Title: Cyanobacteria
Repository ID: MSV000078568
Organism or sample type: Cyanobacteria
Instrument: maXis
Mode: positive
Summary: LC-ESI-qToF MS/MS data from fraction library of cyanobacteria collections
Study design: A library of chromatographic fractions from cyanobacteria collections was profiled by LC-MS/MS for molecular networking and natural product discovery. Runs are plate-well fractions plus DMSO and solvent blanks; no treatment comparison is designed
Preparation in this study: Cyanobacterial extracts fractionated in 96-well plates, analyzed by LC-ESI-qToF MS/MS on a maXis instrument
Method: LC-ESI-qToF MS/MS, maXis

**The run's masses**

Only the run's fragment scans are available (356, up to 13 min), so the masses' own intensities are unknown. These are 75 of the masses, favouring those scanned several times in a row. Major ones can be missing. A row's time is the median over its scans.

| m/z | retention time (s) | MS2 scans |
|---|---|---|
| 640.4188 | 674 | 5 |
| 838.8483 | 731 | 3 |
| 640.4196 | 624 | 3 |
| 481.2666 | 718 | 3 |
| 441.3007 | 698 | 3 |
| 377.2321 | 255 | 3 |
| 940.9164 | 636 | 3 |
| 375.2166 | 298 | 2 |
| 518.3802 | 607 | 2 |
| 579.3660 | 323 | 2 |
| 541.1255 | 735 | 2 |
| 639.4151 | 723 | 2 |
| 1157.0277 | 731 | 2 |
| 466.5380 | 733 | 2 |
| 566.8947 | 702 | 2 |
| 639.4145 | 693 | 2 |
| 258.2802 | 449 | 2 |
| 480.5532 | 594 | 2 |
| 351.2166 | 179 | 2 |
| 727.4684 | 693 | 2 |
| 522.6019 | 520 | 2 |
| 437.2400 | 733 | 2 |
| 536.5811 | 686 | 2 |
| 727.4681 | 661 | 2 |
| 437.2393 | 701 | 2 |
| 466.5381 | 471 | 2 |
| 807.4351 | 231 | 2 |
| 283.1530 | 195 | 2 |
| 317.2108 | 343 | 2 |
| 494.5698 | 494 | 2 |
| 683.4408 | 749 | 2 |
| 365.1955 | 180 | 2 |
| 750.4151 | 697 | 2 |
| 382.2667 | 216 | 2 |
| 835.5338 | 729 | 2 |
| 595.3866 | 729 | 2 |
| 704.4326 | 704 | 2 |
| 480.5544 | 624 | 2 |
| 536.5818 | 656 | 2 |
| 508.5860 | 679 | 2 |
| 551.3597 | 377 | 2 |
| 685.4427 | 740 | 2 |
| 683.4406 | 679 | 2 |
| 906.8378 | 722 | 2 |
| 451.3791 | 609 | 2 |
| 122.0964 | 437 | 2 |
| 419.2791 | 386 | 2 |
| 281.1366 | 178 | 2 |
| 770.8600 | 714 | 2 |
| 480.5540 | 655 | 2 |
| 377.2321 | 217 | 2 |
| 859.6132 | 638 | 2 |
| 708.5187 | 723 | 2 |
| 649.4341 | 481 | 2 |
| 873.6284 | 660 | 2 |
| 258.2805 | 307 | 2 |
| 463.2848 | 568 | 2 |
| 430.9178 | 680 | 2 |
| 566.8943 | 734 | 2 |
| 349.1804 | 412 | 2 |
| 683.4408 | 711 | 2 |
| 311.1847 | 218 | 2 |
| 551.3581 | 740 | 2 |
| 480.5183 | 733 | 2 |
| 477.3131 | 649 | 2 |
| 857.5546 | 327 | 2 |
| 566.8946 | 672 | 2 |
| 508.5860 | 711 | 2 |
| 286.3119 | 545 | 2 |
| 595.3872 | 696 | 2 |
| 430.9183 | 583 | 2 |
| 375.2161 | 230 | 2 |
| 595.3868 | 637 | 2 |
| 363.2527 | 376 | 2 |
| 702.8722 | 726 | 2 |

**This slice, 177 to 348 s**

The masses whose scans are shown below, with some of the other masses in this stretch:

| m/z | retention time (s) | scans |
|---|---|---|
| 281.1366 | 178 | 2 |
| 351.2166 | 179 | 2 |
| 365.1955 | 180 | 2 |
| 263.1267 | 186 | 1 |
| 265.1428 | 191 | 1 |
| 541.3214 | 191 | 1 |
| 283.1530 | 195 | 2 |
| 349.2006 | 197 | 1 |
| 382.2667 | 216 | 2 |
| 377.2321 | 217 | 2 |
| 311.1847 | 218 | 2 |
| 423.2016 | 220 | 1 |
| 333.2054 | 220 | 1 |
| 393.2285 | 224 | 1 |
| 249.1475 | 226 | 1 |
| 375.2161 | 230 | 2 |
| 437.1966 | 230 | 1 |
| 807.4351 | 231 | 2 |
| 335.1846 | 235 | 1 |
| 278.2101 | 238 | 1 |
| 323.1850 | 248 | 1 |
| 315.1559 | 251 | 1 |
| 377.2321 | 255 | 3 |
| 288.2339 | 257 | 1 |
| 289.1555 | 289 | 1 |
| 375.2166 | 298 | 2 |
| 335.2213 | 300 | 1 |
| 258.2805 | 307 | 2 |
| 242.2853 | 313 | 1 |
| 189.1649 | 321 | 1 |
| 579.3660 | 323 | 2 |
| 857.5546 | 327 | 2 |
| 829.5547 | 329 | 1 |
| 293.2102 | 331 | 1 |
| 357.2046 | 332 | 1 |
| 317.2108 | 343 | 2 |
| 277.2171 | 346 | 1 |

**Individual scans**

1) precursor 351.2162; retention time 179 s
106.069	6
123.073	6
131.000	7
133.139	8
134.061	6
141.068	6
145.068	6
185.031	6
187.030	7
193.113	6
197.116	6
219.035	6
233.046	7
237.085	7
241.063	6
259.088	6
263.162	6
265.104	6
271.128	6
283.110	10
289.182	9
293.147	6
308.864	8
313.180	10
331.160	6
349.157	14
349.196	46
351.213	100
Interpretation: Best ion formula, uncertain: C18H32NaO5+. Another ion of the same compound would help confirm this.

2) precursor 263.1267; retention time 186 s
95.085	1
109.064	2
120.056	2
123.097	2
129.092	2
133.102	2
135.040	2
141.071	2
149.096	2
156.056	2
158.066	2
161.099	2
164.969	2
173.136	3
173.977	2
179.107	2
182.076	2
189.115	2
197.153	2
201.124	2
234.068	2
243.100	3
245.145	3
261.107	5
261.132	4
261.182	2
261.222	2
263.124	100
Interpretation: Best ion formula, uncertain: C15H19O4+. This scan alone may not settle the call.

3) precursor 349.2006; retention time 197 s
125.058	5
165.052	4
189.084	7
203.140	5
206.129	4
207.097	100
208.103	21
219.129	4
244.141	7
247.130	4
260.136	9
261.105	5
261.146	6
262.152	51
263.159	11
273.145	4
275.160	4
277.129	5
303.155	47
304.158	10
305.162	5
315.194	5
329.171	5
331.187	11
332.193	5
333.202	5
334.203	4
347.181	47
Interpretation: Likely formula C18H30O5 ([M+Na]+, ion C18H30NaO5+). This scan alone may not settle the call. (p = 0.74).
Assigned peaks: m/z 331.187 C18H28NaO4+ (loss of H2O); m/z 303.155 C16H24NaO4+ (loss of C2H6O); m/z 275.160 C15H24NaO3+ (loss of C3H6O2); m/z 263.159 C14H24NaO3+ (loss of C4H6O2); m/z 207.097 C10H16NaO3+ (loss of C8H14O2); m/z 203.140 C12H20NaO+ (loss of C6H10O4); m/z 165.052 C7H10NaO3+ (loss of C11H20O2)

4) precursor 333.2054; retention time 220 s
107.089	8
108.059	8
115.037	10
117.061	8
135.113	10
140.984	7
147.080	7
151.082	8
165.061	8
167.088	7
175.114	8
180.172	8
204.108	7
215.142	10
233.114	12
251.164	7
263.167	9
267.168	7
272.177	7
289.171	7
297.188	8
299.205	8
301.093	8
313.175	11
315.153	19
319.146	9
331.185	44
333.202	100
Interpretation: Best ion formula, uncertain: C20H29O4+. This scan alone may not settle the call.

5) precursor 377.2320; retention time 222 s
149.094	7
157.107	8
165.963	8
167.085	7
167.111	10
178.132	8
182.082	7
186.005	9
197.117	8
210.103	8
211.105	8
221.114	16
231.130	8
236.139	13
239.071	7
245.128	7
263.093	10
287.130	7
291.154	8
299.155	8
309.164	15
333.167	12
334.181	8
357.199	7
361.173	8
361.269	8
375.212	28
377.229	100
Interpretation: Best ion formula, uncertain: C22H33O5+. Another ion of the same compound would help confirm this.

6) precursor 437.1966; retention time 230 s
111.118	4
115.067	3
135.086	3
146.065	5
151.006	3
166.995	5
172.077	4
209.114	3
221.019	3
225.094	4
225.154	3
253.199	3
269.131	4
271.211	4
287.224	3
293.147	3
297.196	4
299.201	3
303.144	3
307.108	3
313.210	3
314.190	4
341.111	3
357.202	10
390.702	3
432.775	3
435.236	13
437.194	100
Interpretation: Best ion formula, uncertain: C24H30NaO6+. Another ion of the same compound would help confirm this.

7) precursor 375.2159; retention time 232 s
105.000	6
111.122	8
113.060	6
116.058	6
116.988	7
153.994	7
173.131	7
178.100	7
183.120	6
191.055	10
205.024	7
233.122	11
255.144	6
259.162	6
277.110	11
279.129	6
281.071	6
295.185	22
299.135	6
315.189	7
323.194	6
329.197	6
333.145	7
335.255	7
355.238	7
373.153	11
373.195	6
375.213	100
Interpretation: Best ion formula, uncertain: C20H32NaO5+. This scan alone may not settle the call.

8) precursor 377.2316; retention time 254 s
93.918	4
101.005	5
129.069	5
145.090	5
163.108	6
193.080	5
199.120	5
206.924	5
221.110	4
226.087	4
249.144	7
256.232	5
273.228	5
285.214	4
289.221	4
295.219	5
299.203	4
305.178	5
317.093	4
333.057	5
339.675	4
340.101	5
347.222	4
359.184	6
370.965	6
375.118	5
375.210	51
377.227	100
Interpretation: Best ion formula, uncertain: C20H34NaO5+. This scan alone may not settle the call.

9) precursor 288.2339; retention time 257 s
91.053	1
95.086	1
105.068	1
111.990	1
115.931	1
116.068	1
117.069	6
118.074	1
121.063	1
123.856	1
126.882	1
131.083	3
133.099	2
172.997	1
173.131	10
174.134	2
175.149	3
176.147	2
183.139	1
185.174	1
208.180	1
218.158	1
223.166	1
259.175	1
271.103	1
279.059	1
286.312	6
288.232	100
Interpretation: Best ion formula, uncertain: C19H30NO+. (p = 0.59).
Assigned peaks: m/z 288.232 C19H30NO+ precursor; m/z 175.149 C13H19+ (loss of C6H11NO); m/z 173.131 C13H17+ (loss of C6H13NO); m/z 121.063 C8H9O+ (loss of C11H21N); m/z 117.069 C9H9+ (loss of C10H21NO); m/z 105.068 C8H9+ (loss of C11H21NO); m/z 95.086 C7H11+ (loss of C12H19NO); m/z 91.053 C7H7+ (loss of C12H23NO)

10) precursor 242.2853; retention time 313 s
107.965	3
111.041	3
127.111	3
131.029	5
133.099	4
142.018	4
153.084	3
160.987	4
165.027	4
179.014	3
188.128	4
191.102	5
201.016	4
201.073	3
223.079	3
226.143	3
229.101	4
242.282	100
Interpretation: Best ion formula, uncertain: C16H36N+. This scan alone may not settle the call.

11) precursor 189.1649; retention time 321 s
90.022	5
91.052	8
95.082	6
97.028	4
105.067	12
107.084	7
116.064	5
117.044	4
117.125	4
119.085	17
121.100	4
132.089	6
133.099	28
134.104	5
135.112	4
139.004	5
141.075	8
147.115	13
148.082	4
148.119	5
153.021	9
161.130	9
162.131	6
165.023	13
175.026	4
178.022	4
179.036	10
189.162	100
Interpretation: Best ion formula, uncertain: C14H21+. Another ion of the same compound would help confirm this.

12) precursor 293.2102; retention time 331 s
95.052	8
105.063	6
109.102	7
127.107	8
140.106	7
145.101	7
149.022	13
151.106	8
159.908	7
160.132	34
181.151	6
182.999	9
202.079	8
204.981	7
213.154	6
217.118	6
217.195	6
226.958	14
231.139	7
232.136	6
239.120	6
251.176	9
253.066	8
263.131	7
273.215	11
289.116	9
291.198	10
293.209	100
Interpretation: Best ion formula, uncertain: C18H29O3+. This scan alone may not settle the call.

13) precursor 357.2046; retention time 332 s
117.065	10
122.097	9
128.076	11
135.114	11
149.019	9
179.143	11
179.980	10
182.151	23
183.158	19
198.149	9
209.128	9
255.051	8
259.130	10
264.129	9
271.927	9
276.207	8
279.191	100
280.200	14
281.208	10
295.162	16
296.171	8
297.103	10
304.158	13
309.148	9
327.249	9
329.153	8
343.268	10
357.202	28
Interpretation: Best ion formula, uncertain: C20H30NaO4+. Another ion of the same compound would help confirm this.

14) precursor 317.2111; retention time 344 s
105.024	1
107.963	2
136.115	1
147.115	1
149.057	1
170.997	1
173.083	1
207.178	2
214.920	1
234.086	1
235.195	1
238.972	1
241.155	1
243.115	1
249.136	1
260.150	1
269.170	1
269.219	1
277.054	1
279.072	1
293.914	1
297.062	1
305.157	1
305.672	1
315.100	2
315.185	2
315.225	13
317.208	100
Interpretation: Best ion formula, uncertain: C20H29O3+. This scan alone may not settle the call.

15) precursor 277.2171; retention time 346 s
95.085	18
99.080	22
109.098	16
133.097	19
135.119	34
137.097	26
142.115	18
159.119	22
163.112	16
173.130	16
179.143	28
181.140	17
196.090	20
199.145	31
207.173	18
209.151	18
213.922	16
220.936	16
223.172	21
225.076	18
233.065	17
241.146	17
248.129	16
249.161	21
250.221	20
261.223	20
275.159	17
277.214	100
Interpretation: Best ion formula, uncertain: C18H29O2+. This scan alone may not settle the call. Much of the strong signal is not assigned to this ion.

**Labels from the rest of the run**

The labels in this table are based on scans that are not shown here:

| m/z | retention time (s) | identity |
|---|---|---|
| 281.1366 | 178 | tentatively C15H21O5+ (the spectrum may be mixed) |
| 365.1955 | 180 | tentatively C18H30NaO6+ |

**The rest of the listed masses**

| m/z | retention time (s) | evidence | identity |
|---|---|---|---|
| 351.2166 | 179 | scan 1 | tentatively C18H32NaO5+ |
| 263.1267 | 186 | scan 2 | tentatively C15H19O4+ |
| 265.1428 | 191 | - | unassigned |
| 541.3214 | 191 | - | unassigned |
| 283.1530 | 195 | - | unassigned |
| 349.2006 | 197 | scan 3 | probably C18H30O5 [M+Na]+ |
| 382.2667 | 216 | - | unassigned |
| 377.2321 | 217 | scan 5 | tentatively C22H33O5+ |
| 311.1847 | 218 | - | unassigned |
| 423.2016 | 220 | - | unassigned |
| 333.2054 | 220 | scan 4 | tentatively C20H29O4+ |
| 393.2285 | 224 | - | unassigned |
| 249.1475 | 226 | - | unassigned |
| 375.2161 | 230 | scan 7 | tentatively C20H32NaO5+ |
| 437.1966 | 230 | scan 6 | tentatively C24H30NaO6+ |
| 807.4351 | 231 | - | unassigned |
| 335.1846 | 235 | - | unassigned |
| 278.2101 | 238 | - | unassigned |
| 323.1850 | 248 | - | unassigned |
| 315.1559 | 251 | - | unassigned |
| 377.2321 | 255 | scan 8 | tentatively C20H34NaO5+ |
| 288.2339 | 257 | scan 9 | tentatively C19H30NO+ |
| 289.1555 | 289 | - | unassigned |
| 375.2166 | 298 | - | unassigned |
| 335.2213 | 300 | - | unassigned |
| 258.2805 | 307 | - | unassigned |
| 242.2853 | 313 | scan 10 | tentatively C16H36N+ |
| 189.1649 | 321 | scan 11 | tentatively C14H21+ |
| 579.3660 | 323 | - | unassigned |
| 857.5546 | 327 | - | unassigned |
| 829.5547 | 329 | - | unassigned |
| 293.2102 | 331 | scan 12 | tentatively C18H29O3+ |
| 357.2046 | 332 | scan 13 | tentatively C20H30NaO4+ |
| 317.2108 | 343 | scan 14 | tentatively C20H29O3+ |
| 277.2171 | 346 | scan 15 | tentatively C18H29O2+ (the spectrum may be mixed) |